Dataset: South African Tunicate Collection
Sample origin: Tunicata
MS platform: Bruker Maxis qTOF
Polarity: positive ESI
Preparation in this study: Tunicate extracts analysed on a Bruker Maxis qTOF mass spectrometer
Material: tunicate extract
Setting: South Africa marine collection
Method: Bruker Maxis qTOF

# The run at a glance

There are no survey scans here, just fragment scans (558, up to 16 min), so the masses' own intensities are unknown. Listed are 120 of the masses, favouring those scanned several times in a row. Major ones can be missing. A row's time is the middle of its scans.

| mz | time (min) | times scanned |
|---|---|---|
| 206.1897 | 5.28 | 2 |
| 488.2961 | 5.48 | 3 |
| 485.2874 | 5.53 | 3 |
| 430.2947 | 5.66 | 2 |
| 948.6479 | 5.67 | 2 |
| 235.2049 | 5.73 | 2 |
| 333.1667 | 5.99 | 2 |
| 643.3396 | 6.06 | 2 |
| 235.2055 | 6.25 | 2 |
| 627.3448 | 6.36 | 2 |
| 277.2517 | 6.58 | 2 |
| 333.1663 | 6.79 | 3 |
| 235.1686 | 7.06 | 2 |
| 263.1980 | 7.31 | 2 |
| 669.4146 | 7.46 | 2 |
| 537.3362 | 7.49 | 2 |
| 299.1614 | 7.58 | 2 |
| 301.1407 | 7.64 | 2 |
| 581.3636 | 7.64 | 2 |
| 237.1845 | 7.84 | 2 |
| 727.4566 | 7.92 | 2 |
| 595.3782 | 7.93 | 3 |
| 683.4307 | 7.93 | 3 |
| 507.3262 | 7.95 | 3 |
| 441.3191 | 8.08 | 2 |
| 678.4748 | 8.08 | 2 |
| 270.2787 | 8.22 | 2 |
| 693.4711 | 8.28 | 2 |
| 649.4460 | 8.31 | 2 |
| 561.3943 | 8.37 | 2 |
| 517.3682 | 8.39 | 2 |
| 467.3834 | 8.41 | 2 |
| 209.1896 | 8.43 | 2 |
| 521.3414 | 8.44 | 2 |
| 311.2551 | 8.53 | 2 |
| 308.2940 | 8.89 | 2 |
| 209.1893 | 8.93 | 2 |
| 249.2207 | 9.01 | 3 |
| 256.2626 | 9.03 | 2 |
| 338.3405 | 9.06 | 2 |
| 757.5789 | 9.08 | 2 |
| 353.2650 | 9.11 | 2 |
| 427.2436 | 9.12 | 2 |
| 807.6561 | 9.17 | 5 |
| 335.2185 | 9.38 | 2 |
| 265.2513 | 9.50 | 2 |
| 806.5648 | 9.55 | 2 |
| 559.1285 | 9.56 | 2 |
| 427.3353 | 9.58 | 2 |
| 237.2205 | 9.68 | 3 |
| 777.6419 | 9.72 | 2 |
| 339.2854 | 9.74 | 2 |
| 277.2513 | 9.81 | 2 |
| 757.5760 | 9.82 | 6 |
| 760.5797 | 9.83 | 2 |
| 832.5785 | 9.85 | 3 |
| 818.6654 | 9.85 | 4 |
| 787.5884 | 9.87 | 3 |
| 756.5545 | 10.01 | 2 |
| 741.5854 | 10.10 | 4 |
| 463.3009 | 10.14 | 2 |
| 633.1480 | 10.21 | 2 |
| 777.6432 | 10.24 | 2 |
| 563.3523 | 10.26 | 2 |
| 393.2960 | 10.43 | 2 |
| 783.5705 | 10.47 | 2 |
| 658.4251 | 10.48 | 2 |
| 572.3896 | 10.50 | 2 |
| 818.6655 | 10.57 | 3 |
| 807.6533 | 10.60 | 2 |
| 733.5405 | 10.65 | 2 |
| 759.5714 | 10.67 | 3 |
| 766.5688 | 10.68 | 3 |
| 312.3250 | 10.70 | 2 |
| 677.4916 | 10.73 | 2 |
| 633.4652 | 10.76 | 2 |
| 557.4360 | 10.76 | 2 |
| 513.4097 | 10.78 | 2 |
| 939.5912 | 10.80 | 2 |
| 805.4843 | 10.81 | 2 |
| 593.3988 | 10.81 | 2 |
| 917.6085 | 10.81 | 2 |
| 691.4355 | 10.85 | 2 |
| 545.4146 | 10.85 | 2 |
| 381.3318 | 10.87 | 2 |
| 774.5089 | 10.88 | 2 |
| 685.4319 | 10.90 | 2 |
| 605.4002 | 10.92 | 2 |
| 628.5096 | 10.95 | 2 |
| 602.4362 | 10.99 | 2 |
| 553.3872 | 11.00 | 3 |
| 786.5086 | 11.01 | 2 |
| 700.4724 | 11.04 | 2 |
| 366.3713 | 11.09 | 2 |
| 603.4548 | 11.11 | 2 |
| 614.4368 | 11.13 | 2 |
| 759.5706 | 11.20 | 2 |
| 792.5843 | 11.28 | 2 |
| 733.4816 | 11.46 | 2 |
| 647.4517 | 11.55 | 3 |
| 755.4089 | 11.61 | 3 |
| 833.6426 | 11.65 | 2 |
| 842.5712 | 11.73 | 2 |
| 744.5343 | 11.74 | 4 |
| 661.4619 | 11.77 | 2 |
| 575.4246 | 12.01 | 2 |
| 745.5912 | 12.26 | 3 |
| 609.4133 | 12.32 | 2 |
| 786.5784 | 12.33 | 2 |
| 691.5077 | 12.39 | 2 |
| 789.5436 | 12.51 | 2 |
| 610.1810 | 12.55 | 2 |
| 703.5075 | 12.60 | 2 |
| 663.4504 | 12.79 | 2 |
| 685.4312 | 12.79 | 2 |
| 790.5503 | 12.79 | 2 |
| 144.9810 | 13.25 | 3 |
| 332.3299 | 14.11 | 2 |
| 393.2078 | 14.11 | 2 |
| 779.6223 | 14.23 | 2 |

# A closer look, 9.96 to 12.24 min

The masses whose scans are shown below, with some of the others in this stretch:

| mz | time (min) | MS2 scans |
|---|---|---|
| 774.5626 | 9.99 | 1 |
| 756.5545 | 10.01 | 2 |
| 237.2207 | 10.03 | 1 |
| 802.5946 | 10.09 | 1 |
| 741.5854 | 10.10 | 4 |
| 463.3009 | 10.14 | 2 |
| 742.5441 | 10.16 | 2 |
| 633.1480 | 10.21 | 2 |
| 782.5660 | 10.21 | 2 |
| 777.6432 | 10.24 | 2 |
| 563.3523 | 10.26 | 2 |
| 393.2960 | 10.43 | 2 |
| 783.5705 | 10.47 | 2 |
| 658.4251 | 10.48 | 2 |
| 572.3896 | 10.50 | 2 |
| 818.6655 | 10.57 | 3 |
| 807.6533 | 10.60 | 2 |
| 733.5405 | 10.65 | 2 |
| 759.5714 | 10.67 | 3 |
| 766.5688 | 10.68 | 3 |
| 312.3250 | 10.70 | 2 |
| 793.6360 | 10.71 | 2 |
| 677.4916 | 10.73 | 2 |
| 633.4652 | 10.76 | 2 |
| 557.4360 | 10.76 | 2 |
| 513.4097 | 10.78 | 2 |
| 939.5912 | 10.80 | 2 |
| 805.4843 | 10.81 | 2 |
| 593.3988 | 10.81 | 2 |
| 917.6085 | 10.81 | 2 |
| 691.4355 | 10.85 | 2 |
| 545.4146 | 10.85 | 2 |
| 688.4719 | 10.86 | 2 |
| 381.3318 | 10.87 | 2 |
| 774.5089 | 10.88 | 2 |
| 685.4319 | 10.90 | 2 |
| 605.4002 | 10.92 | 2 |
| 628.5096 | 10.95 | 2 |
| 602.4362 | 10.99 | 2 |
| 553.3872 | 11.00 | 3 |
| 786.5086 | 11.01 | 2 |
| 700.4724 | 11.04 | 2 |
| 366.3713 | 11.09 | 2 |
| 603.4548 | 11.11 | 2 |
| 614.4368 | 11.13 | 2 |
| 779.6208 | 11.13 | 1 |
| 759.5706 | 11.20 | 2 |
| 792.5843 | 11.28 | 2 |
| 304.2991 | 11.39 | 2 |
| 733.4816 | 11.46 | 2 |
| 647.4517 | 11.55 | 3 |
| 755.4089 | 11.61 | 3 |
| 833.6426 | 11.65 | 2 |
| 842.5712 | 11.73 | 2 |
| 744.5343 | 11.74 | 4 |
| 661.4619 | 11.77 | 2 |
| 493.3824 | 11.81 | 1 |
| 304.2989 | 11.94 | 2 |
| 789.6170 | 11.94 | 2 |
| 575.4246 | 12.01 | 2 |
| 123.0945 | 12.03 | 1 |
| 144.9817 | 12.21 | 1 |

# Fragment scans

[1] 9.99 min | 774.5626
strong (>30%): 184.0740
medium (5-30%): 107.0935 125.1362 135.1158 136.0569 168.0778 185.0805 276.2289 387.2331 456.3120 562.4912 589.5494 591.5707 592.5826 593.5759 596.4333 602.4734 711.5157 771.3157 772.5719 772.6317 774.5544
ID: Ion C42H81NO9P+, likely [M+H]+ of C42H80NO9P; structure open. Class: Glycerophospholipids.
Annotated peaks: m/z 135.1158 C10H15+; m/z 168.0778 C5H15NO3P+; m/z 184.0740 C5H15NO4P+; m/z 185.0805 C9H13O4+; m/z 456.3120 C21H47NO7P+; m/z 591.5707 C39H75O3+; m/z 596.4333 C30H63NO8P+

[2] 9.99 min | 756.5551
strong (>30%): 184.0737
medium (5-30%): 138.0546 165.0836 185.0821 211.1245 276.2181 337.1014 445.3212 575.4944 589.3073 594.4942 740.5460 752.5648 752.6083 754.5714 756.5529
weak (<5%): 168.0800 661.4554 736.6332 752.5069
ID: PC 34:3, C42H78NO8P, [M+H]+; phosphatidylcholine by its class-specific fragments. Sum composition; the individual chains are not resolved.
Annotated peaks: m/z 138.0546 C7H8NO2+; m/z 184.0737 C5H15NO4P+; m/z 185.0821 C9H13O4+; m/z 276.2181 C14H30NO4+; m/z 661.4554 C39H66O6P+; m/z 756.5529 precursor

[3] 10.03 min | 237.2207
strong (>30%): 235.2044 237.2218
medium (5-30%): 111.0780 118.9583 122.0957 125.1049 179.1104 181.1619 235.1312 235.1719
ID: Ion formula probably C16H29O+. A better scan would help confirm this.

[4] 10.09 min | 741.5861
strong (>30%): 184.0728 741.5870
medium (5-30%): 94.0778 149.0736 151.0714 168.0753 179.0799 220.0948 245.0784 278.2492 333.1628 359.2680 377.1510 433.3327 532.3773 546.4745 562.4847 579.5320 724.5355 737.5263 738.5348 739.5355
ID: Ion formula probably C42H82N2O6P+. A better scan would help confirm this.
Annotated peaks: m/z 184.0728 C5H15NO4P+; m/z 278.2492 C18H32NO+; m/z 359.2680 C22H35N2O2+; m/z 532.3773 C28H55NO6P+; m/z 741.5870 precursor

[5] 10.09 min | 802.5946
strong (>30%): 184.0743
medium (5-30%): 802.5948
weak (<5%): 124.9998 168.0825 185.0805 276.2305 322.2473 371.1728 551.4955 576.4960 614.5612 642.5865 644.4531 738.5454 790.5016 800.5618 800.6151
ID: Probably PC 36:2;O, C44H84NO9P, as [M+H]+.
Annotated peaks: m/z 124.9998 C2H6O4P+; m/z 184.0743 C5H15NO4P+; m/z 802.5948 precursor

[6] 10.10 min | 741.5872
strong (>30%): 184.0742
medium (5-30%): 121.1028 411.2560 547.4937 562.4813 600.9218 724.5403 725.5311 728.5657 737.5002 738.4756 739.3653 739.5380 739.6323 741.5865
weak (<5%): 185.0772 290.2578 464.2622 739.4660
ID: Ion formula probably C42H82N2O6P+.
Annotated peaks: m/z 184.0742 C5H15NO4P+; m/z 741.5865 precursor

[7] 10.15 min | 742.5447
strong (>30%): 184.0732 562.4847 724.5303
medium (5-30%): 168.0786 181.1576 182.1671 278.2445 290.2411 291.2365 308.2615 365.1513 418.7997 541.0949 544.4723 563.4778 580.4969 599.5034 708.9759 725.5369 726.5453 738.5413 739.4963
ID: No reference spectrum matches. Formula candidates: C39H77NNaO10+ 0.50. If right, neutral C39H77NO10, [M+Na]+. If C39H77NNaO10+: assigned product ions: 724.5303 C39H75NNaO9+, 562.4847 C33H65NNaO4+, 544.4723 C33H63NNaO3+, 308.2615 C19H34NO2+, 278.2445 C16H33NNaO+. Precursor loses C6H10O5 to 580.4969, C6H12O6 to 562.4847.

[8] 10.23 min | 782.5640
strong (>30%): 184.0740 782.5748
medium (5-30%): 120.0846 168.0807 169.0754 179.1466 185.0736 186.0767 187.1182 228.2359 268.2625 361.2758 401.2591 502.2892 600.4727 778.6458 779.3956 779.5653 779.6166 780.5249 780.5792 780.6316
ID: Ion C44H81NO8P+, likely [M+H]+ of C44H80NO8P; structure open.
Annotated peaks: m/z 168.0807 C12H10N+; m/z 184.0740 C5H15NO4P+; m/z 268.2625 C17H34NO+; m/z 361.2758 C23H37O3+; m/z 600.4727 C34H67NO5P+; m/z 782.5748 precursor

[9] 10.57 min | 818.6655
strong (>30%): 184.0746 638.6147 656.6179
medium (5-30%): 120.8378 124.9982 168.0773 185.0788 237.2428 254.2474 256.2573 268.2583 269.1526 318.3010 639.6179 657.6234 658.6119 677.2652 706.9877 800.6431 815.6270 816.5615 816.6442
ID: phosphatidylcholine; PC 38:0; C46H92NO8P; [M+H]+.
Annotated peaks: m/z 254.2474 C16H32NO+; m/z 318.3010 C18H40NO3+; m/z 656.6179 C40H82NO5+; m/z 657.6234 C44H81O3+

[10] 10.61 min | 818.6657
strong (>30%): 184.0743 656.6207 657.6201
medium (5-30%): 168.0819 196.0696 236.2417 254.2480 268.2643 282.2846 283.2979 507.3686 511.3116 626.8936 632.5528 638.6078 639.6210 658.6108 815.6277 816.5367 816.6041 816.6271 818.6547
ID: phosphatidylcholine; PC 38:0; C46H92NO8P; [M+H]+.
Annotated peaks: m/z 168.0819 C12H10N+; m/z 184.0743 C5H15NO4P+; m/z 254.2480 C16H32NO+; m/z 268.2643 C17H34NO+; m/z 283.2979 C19H39O+; m/z 638.6078 C40H80NO4+; m/z 656.6207 C40H82NO5+; m/z 657.6201 C44H81O3+

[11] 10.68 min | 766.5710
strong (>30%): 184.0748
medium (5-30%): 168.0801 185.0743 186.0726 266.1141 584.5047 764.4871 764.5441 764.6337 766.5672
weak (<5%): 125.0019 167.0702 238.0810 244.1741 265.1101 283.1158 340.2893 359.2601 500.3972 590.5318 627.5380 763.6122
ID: Lipid: PC O-36:5 (C44H80NO7P, [M+H]+). Sum composition; the individual chains are not resolved.
Annotated peaks: m/z 167.0702 C9H11O3+; m/z 266.1141 C10H21NO5P+; m/z 584.5047 C38H66NO3+; m/z 627.5380 C41H71O4+; m/z 766.5672 precursor

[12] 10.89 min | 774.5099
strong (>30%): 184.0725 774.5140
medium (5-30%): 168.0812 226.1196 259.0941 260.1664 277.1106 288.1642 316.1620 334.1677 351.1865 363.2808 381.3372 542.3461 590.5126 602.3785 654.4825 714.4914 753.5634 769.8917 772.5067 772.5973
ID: phosphatidylcholine; PC 36:8; C44H72NO8P; [M+H]+.
Annotated peaks: m/z 168.0812 C12H10N+; m/z 184.0725 C5H15NO4P+; m/z 226.1196 C8H21NO4P+; m/z 259.0941 C8H20O7P+; m/z 260.1664 C16H22NO2+; m/z 334.1677 C18H24NO5+; m/z 381.3372 C24H45O3+; m/z 602.3785 C31H57NO8P+; m/z 654.4825 C37H69NO6P+; m/z 774.5140 precursor

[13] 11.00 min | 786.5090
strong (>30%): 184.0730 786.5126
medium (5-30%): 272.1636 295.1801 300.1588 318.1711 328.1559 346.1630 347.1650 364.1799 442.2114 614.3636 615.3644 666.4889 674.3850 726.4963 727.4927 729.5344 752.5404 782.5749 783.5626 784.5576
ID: Precursor ion composition C45H73NO8P+; no structure assigned.
Annotated peaks: m/z 184.0730 C5H15NO4P+; m/z 318.1711 C18H24NO4+; m/z 328.1559 C19H22NO4+; m/z 614.3636 C35H53NO6P+; m/z 666.4889 C38H69NO6P+; m/z 674.3850 C37H57NO8P+; m/z 786.5126 precursor

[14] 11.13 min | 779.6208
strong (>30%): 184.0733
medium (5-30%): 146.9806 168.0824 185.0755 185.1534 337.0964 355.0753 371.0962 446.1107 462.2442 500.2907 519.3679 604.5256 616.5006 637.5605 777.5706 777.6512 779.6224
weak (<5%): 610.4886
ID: Ion formula probably C42H88N2O8P+.
Annotated peaks: m/z 168.0824 C12H10N+; m/z 184.0733 C5H15NO4P+; m/z 185.1534 C11H21O2+; m/z 637.5605 C35H78N2O5P+; m/z 779.6224 precursor

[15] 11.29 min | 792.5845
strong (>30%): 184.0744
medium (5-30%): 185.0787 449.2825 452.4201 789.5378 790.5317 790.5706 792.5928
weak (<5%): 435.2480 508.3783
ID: Ion formula probably C46H83NO7P+. Class: Glycerophospholipids.
Annotated peaks: m/z 184.0744 C5H15NO4P+; m/z 449.2825 C26H42O4P+; m/z 508.3783 C26H55NO6P+; m/z 792.5928 precursor

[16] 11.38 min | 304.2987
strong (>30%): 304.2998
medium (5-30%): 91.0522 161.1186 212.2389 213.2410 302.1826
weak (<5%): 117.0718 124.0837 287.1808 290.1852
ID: Ion formula C21H38N+; adduct and structure open. A better scan would help confirm this.

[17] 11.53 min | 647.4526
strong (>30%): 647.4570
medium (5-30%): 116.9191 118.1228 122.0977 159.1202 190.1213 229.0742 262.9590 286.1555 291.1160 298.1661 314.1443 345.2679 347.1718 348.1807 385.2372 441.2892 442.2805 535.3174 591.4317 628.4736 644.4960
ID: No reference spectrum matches. No formula scored well. By mass alone: 122.0977 C8H12N+, 118.1228 C6H16NO+.

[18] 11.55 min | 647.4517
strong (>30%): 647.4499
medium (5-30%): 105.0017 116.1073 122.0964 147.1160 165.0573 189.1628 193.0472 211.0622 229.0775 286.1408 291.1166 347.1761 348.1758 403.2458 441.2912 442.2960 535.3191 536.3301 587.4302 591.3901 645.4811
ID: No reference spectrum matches. No formula scored well. Precursor loses C4H8 to 591.3901, C2H4O2 to 587.4302. By mass alone: 122.0964 C8H12N+.

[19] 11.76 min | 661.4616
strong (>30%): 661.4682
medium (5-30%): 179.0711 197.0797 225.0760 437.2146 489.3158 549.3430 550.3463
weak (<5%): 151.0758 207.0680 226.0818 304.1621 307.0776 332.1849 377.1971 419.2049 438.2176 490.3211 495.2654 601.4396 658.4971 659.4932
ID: Ion formula probably C37H66NaO8+.
Annotated peaks: m/z 151.0758 C9H11O2+; m/z 179.0711 C10H11O3+; m/z 225.0760 C11H13O5+; m/z 377.1971 C19H30NaO6+; m/z 419.2049 C21H32NaO7+; m/z 437.2146 C21H34NaO8+; m/z 489.3158 C27H46NaO6+; m/z 549.3430 C29H50NaO8+; m/z 661.4682 precursor

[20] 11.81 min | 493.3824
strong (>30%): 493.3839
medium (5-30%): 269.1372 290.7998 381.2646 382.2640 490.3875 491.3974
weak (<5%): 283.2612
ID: Ion formula probably C28H54NaO5+. A better scan would help confirm this.

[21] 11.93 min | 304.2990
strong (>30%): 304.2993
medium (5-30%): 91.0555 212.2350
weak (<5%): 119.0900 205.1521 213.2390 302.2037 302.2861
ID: Ion formula C21H38N+; adduct and structure open.

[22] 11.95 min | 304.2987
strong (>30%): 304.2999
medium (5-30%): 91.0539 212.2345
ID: Ion formula C21H38N+; adduct and structure open. A better scan would help confirm this.

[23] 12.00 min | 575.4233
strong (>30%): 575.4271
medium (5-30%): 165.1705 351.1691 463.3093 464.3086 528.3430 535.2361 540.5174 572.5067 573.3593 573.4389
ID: Ion formula probably C33H60NaO6+. A better scan would help confirm this.

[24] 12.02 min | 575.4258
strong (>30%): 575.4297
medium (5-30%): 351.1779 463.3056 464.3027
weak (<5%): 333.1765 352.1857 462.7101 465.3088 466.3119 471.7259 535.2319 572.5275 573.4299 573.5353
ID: Ion C33H60NaO6+, likely [M+Na]+ of C33H60O6; structure open. A better scan would help confirm this.
Candidates for C33H60O6 [M+Na]+, with the chance of each: tris(2-ethylhexyl) cyclohexane-1,2,4-tricarboxylate, CCCCC(CC)COC(=O)C1CCC(C(=O)OCC(CC)CCCC)C(C(=O)OCC(CC)CCCC)C1, p=0.22; tris(2-ethylhexyl) cyclohexane-1,3,5-tricarboxylate, CCCCC(CC)COC(=O)C1CC(C(=O)OCC(CC)CCCC)CC(C(=O)OCC(CC)CCCC)C1, p=0.07; tris(2-ethylhexyl) cyclohexane-1,2,3-tricarboxylate, CCCCC(CC)COC(=O)C1CCCC(C(=O)OCC(CC)CCCC)C1C(=O)OCC(CC)CCCC, p=0.03; not listed, p=0.68
Annotated peaks: m/z 351.1779 C17H28NaO6+; m/z 463.3056 C25H44NaO6+; m/z 575.4297 precursor

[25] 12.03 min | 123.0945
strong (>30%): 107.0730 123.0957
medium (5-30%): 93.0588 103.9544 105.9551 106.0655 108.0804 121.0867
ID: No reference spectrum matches. No formula scored well.

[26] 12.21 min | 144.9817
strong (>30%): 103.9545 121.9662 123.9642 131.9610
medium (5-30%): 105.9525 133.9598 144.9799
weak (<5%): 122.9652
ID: Reads as inorganic or metal-containing ion.

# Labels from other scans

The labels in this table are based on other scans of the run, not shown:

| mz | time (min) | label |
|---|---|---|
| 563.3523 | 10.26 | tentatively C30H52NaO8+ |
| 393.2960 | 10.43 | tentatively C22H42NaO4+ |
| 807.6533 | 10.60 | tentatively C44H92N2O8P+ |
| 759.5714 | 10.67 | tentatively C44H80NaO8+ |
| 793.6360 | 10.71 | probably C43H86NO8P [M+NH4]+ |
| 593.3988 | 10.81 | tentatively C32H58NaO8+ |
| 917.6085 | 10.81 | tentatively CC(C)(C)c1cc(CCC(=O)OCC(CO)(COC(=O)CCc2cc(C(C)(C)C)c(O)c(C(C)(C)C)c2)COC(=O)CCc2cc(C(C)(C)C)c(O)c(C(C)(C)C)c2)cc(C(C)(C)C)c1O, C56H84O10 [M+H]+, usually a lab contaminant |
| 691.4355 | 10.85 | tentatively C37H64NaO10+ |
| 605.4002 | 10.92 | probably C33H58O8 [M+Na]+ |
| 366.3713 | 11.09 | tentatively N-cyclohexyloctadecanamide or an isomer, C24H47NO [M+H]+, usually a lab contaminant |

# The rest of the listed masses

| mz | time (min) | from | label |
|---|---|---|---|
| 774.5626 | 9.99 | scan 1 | probably C42H80NO9P [M+H]+ |
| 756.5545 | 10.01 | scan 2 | PC 34:3, C42H78NO8P [M+H]+ |
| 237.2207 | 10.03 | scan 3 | tentatively C16H29O+ |
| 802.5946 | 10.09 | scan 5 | likely PC 36:2;O, C44H84NO9P [M+H]+ |
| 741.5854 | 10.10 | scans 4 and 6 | tentatively C42H82N2O6P+ |
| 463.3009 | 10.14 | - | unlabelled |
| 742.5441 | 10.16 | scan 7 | unlabelled |
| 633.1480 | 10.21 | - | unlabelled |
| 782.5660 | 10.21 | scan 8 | probably C44H80NO8P [M+H]+ |
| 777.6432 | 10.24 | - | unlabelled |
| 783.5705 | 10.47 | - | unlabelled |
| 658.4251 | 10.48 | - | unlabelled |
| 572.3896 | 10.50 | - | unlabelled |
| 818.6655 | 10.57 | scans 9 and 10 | PC 38:0, C46H92NO8P [M+H]+ |
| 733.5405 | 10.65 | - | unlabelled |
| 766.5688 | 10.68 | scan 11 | PC O-36:5, C44H80NO7P [M+H]+ |
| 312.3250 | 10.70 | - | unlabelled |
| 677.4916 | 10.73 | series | likely a PEG-type polymer or detergent, one of a series 44.026 Da apart in neutral mass |
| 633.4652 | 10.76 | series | likely a PEG-type polymer or detergent, one of a series 44.026 Da apart in neutral mass |
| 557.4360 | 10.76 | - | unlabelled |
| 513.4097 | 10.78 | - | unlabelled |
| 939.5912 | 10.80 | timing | probably [M+Na]+ of the molecule that gives 917.6085 (C56H84O10), usually a lab contaminant |
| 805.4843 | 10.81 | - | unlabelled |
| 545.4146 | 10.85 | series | likely a PEG-type polymer or detergent, one of a series 44.026 Da apart in neutral mass |
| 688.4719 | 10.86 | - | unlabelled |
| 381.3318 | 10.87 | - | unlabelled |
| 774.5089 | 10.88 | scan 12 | PC 36:8, C44H72NO8P [M+H]+ |
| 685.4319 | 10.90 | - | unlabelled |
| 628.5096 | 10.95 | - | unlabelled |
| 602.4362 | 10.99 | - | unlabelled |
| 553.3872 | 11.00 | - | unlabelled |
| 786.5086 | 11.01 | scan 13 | C45H73NO8P+ |
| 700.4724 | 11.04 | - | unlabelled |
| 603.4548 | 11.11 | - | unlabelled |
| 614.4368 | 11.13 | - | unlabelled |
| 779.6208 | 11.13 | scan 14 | tentatively C42H88N2O8P+ |
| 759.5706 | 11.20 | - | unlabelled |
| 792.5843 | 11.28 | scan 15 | tentatively C46H83NO7P+ |
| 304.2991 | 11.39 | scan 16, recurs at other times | probably C21H38N+ (perhaps background, or a peak's tail) |
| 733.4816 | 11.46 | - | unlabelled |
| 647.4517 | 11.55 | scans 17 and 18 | unlabelled |
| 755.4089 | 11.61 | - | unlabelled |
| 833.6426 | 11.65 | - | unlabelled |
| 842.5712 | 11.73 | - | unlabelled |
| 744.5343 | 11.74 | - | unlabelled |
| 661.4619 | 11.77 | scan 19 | tentatively C37H66NaO8+ |
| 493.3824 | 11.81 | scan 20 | tentatively C28H54NaO5+ |
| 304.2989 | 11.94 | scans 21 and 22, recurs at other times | probably C21H38N+ (perhaps background, or a peak's tail) |
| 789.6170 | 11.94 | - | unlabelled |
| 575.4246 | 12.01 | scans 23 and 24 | probably C33H60O6 [M+Na]+ |
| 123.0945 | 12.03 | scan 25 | unlabelled |
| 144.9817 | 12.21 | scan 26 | probably an inorganic or metal-containing ion |

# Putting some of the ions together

- At 10.81 min, 2 masses probably come from one molecule, tentatively CC(C)(C)c1cc(CCC(=O)OCC(CO)(COC(=O)CCc2cc(C(C)(C)C)c(O)c(C(C)(C)C)c2)COC(=O)CCc2cc(C(C)(C)C)c(O)c(C(C)(C)C)c2)cc(C(C)(C)C)c1O (C56H84O10), usually a lab contaminant: 917.6085 [M+H]+ and 939.5912 [M+Na]+.